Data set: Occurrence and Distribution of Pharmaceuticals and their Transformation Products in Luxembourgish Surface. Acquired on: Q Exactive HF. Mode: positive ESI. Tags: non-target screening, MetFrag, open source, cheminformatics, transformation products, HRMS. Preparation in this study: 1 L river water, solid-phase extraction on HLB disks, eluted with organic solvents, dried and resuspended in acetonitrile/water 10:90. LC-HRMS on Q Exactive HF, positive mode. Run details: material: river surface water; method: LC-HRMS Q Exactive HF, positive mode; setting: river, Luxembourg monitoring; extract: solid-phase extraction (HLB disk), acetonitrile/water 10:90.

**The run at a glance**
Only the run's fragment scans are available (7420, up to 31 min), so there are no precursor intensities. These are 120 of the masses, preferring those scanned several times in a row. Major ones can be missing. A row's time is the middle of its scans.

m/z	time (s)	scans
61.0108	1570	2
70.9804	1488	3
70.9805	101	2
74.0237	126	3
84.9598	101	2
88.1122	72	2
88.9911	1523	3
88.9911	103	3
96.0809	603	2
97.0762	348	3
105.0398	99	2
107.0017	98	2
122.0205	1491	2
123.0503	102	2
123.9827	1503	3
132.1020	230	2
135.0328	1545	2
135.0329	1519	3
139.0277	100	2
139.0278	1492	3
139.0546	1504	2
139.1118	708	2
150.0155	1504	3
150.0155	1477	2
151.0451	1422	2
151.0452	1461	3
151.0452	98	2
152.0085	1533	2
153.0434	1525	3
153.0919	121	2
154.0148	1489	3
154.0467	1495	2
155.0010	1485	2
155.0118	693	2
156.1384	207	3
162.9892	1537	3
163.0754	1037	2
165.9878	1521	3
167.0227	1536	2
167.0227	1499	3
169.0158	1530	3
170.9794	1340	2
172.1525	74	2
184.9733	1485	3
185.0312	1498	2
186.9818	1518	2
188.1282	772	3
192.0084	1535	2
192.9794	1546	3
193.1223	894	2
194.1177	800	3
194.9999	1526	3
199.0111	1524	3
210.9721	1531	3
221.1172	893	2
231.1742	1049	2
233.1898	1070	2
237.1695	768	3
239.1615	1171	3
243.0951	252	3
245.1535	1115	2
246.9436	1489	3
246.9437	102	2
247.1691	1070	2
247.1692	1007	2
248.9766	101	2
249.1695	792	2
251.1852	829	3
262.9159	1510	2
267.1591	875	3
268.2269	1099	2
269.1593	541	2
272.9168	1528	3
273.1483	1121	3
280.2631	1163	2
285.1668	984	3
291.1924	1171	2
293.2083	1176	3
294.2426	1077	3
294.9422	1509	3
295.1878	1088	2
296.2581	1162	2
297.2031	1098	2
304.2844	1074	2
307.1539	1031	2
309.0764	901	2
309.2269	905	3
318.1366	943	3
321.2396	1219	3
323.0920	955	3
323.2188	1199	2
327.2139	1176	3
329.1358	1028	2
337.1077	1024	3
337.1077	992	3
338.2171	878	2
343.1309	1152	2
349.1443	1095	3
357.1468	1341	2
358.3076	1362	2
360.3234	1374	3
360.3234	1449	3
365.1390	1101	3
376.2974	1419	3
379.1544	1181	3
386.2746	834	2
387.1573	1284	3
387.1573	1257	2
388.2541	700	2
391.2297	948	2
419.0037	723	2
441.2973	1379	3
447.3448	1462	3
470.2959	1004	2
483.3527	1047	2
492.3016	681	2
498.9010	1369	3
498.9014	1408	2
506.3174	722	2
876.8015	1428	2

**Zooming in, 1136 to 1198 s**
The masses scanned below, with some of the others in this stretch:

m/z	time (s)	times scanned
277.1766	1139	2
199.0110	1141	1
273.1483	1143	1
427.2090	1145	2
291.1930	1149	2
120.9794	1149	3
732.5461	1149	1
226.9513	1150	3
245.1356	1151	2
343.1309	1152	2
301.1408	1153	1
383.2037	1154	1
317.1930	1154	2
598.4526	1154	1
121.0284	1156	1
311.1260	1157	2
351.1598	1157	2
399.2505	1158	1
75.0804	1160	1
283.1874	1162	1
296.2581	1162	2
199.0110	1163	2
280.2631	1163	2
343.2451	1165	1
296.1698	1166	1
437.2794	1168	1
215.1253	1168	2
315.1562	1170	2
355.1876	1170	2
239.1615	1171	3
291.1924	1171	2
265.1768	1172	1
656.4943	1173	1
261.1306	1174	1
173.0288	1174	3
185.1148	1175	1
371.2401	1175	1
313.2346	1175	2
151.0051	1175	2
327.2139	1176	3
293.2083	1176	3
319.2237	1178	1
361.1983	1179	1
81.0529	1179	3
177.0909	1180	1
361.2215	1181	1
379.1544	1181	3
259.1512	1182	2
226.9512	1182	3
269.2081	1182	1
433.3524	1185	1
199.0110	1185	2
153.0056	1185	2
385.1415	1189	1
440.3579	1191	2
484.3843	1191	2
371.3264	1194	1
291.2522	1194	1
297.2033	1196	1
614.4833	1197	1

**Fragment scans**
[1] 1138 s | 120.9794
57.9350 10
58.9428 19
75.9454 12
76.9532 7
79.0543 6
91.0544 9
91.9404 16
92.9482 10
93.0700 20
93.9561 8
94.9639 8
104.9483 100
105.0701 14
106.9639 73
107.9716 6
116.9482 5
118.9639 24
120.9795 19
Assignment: Reads as inorganic or metal-containing ion. (p = 0.80)

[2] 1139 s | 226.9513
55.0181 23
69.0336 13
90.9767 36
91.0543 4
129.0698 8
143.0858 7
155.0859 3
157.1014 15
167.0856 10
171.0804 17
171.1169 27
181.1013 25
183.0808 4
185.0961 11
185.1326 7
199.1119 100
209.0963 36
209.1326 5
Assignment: Reads as salt cluster ion. This scan alone may not settle the call. (p = 0.95)

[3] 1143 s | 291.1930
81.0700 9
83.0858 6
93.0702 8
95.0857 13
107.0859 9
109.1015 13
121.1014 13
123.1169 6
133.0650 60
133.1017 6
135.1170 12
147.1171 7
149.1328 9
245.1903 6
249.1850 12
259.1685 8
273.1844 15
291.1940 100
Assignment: Ion formula probably C16H28NaO3+. (p = 0.77).
Peaks:
- 81.0700 = C6H9+
- 83.0858 = C6H11+
- 93.0702 = C7H9+
- 95.0857 = C7H11+
- 107.0859 = C8H11+
- 109.1015 = C8H13+
- 121.1014 = C9H13+
- 123.1169 = C9H15+
- 133.0650 = C9H9O+
- 133.1017 = C10H13+
- 135.1170 = C10H15+
- 147.1171 = C11H15+
- 149.1328 = C11H17+
- 249.1850 = C16H25O2+
- 259.1685 = C15H24NaO2+ (loss of CH4O)
- 291.1940 = precursor

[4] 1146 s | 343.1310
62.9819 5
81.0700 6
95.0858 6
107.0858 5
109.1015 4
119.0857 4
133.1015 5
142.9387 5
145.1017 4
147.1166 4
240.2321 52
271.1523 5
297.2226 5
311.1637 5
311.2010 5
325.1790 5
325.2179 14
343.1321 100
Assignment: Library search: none. Formula: undetermined. Low-mass fragments fit 147.1166 C11H15+, 145.1017 C11H13+, 133.1015 C10H13+, 119.0857 C9H11+, 109.1015 C8H13+, 107.0858 C8H11+, 95.0858 C7H11+, 81.0700 C6H9+.

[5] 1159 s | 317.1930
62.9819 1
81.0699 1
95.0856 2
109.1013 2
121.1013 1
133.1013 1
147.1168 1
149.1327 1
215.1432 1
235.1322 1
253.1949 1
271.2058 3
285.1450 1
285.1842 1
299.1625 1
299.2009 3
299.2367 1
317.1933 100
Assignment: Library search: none. Formula: undetermined. Low-mass fragments fit 149.1327 C11H17+, 147.1168 C11H15+, 133.1013 C10H13+, 121.1013 C9H13+, 109.1013 C8H13+, 95.0856 C7H11+, 81.0699 C6H9+.

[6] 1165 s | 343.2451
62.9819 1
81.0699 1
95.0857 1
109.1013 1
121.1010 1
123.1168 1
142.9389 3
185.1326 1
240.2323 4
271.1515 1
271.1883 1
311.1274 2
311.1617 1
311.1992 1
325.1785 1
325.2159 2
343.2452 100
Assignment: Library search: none. Formula: undetermined. Low-mass fragments fit 123.1168 C9H15+, 121.1010 C9H13+, 109.1013 C8H13+, 95.0857 C7H11+, 81.0699 C6H9+.

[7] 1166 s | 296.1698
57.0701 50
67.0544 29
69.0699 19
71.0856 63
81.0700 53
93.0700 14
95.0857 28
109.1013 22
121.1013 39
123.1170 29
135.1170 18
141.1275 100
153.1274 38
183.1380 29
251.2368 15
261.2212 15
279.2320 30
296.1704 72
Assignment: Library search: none. Formula candidates: C12H26NO7+ 0.73. Assuming C12H26NO7+: assigned ions: 183.1380 C11H19O2+, 153.1274 C10H17O+, 141.1275 C9H17O+, 135.1170 C10H15+, 123.1170 C9H15+, 121.1013 C9H13+, 109.1013 C8H13+, 95.0857 C7H11+, 93.0700 C7H9+, 81.0700 C6H9+, 71.0856 C5H11+, 69.0699 C5H9+, 67.0544 C5H7+, 57.0701 C4H9+.

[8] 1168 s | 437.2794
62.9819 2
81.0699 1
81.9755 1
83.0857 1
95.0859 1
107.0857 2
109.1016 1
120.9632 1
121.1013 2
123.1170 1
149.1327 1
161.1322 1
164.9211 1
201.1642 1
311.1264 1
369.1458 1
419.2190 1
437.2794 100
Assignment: Ion formula probably C27H37N2O3+. This scan alone may not settle the call. (p = 0.71).
Peaks:
- 81.0699 = C6H9+
- 83.0857 = C6H11+
- 95.0859 = C7H11+
- 107.0857 = C8H11+
- 109.1016 = C8H13+
- 121.1013 = C9H13+
- 123.1170 = C9H15+
- 149.1327 = C11H17+
- 161.1322 = C12H17+
- 201.1642 = C15H21+
- 437.2794 = precursor

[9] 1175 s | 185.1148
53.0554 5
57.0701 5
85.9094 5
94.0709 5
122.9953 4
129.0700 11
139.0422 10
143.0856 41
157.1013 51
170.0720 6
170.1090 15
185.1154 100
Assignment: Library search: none. Formula: undetermined. Low-mass fragments fit 57.0701 C4H9+.

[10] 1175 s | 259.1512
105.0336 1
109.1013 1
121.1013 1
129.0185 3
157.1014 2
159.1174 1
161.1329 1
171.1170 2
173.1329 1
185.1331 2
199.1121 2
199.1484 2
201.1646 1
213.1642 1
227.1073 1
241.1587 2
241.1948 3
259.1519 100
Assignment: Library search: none. Formula: undetermined. Low-mass fragments fit 173.1329 C13H17+, 171.1170 C13H15+, 161.1329 C12H17+, 159.1174 C12H15+, 157.1014 C12H13+, 121.1013 C9H13+, 109.1013 C8H13+.

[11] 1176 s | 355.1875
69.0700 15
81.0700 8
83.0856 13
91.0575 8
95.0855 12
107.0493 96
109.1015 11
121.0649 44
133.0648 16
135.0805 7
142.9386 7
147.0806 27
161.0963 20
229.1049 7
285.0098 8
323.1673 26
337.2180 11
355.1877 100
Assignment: Ion formula probably C20H28NaO4+. This scan alone may not settle the call. (p = 0.80).
Peaks:
- 69.0700 = C5H9+
- 81.0700 = C6H9+
- 83.0856 = C6H11+
- 95.0855 = C7H11+
- 107.0493 = C7H7O+
- 109.1015 = C8H13+
- 121.0649 = C8H9O+
- 133.0648 = C9H9O+
- 135.0805 = C9H11O+
- 147.0806 = C10H11O+
- 161.0963 = C11H13O+
- 355.1877 = precursor

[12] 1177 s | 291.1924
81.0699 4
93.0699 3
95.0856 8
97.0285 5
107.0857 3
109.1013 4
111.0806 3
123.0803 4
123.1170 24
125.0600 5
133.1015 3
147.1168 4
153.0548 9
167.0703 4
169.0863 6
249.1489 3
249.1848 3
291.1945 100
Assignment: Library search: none. Formula: undetermined. Low-mass fragments fit 125.0600 C7H9O2+, 123.1170 C9H15+, 111.0806 C7H11O+, 109.1013 C8H13+, 107.0857 C8H11+, 97.0285 C5H5O2+, 95.0856 C7H11+, 93.0699 C7H9+, 81.0699 C6H9+.

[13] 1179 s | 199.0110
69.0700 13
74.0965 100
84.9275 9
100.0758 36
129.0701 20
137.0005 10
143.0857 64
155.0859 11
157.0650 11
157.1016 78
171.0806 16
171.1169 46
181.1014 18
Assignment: Probably not a sample metabolite as such: nickel adduct ion, NiC4H13O5+. This scan alone may not settle the call. (p = 0.72)

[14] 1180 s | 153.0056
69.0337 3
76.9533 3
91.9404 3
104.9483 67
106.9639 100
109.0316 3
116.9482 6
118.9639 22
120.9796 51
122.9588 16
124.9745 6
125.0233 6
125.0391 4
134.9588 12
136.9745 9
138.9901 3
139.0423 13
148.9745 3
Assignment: Reads as inorganic or metal-containing ion. (p = 0.80)

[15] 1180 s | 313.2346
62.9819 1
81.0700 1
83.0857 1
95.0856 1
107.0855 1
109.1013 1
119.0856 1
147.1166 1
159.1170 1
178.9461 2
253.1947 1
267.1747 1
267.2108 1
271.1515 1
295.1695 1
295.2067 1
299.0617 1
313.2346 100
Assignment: Composition C16H34NaO4+; not identified further. This ion alone may not settle the call.

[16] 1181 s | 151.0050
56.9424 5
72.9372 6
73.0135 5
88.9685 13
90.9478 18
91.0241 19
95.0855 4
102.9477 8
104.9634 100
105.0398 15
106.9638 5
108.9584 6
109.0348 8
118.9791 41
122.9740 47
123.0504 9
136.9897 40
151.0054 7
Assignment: Probably not a sample metabolite as such: iron adduct ion, FeC3H11O3+. (p = 0.97)

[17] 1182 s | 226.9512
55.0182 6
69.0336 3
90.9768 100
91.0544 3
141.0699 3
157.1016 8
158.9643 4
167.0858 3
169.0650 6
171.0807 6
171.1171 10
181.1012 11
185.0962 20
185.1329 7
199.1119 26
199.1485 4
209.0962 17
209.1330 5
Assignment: Reads as salt cluster ion. (p = 0.97)

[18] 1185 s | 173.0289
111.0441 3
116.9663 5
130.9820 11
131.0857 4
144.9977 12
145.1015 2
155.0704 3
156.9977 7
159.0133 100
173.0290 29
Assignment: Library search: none. Formula: undetermined. Mass differences fit C2H4 to 144.9977, C3H6 to 130.9820.

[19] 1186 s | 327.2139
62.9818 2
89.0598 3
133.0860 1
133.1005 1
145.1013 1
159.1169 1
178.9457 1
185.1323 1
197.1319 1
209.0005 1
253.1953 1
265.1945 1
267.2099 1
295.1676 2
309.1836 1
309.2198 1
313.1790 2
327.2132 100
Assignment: Ion formula probably C16H32NaO5+. This ion alone may not settle the call.

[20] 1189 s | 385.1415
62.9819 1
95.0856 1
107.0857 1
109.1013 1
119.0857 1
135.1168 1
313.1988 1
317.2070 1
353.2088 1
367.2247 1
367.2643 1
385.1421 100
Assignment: Ion formula probably C23H22NaO4+.

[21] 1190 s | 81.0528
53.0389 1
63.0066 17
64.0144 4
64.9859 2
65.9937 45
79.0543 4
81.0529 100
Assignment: Ion formula probably C5H6N+. What was isolated is the M+1 isotope of that ion.

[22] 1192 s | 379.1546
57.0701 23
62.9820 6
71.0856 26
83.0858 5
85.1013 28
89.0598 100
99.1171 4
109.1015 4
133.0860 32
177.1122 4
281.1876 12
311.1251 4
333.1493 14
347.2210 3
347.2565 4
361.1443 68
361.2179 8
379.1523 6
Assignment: Ion formula probably C23H23O5+. This scan alone may not settle the call. (p = 0.71).
Peaks:
- 57.0701 = C4H9+
- 71.0856 = C5H11+
- 83.0858 = C6H11+
- 85.1013 = C6H13+
- 109.1015 = C8H13+
- 333.1493 = C22H21O3+ (loss of CH2O2)
- 361.1443 = C23H21O4+ (loss of H2O)
- 379.1523 = precursor

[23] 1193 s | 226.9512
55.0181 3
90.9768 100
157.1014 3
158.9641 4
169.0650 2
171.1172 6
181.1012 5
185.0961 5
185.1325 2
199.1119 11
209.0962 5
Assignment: Reads as salt cluster ion. (p = 0.97)

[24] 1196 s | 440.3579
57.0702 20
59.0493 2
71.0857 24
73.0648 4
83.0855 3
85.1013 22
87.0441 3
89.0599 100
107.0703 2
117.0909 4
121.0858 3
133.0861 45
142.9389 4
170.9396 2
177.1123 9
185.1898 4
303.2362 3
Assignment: [M+NH4]+ of C22H46O7; a weak lead is CCCCCCCCCCOCCOCCOCCOCCOCCOCCO or something close to it. (p = 0.63).
Peaks:
- 57.0702 = C4H9+
- 71.0857 = C5H11+
- 85.1013 = C6H13+
- 89.0599 = C4H9O2+
- 117.0909 = C6H13O2+
- 133.0861 = C6H13O3+
- 177.1123 = C8H17O4+

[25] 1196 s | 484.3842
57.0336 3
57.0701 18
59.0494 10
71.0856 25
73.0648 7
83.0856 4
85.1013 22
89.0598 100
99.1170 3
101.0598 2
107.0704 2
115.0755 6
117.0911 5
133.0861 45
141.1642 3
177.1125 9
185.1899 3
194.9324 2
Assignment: [M+NH4]+ of C24H50O8; a weak lead is CCCCCCCCCCOCCOCCOCCOCCOCCOCCOCCO or something close to it. (p = 0.66). Class: Organooxygen compounds.
Peaks:
- 57.0701 = C4H9+
- 59.0494 = C3H7O+
- 71.0856 = C5H11+
- 73.0648 = C4H9O+
- 85.1013 = C6H13+
- 89.0598 = C4H9O2+
- 115.0755 = C6H11O2+
- 117.0911 = C6H13O2+
- 133.0861 = C6H13O3+
- 177.1125 = C8H17O4+

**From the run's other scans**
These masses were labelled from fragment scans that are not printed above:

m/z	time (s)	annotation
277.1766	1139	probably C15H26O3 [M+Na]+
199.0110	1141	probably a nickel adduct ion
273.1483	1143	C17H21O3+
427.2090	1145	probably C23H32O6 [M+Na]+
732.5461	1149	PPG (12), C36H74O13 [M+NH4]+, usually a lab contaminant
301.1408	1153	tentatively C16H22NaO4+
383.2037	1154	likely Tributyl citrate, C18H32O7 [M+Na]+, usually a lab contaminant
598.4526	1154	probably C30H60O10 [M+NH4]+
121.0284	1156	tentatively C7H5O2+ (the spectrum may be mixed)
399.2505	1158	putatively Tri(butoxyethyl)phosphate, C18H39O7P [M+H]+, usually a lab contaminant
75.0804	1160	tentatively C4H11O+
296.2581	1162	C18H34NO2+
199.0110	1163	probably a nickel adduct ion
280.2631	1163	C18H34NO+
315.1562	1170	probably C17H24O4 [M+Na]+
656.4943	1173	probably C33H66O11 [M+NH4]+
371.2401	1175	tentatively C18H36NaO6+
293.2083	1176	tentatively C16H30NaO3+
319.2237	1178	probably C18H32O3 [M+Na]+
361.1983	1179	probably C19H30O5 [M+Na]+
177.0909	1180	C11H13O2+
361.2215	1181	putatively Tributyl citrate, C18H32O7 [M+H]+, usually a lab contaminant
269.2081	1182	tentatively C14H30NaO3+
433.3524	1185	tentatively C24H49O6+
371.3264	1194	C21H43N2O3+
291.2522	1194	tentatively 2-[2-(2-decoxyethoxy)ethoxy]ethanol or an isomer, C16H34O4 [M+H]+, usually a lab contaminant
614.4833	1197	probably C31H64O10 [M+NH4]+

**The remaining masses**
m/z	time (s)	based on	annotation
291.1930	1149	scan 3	tentatively C16H28NaO3+
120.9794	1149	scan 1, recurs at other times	probably an inorganic or metal-containing ion (perhaps background, or a peak's tail)
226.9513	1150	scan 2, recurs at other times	probably a salt cluster ion (perhaps background, or a peak's tail)
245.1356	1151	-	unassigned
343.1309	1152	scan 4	unassigned
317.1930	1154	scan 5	unassigned
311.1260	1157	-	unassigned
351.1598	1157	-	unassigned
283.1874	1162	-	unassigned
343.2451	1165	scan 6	unassigned
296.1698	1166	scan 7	unassigned
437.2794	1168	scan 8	tentatively C27H37N2O3+
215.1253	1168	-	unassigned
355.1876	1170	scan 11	tentatively C20H28NaO4+
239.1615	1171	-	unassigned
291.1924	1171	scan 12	unassigned
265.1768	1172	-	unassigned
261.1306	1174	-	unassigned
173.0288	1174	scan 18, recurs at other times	unassigned (perhaps background, or a peak's tail)
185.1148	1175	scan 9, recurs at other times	unassigned (perhaps background, or a peak's tail)
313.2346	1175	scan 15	probably C16H34NaO4+
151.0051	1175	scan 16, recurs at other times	probably an iron adduct ion (perhaps background, or a peak's tail)
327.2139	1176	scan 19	tentatively C16H32NaO5+
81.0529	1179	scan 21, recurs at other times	perhaps an isotope peak of C5H6N+ (perhaps background, or a peak's tail)
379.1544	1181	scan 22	tentatively C23H23O5+
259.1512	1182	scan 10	unassigned
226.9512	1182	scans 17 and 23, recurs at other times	probably a salt cluster ion (perhaps background, or a peak's tail)
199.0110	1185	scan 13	probably a nickel adduct ion
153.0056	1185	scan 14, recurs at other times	probably an inorganic or metal-containing ion (perhaps background, or a peak's tail)
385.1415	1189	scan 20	tentatively C23H22NaO4+
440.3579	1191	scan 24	tentatively CCCCCCCCCCOCCOCCOCCOCCOCCOCCO or an isomer, C22H46O7 [M+NH4]+, usually a lab contaminant
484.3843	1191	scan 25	tentatively CCCCCCCCCCOCCOCCOCCOCCOCCOCCOCCO or an isomer, C24H50O8 [M+NH4]+, usually a lab contaminant
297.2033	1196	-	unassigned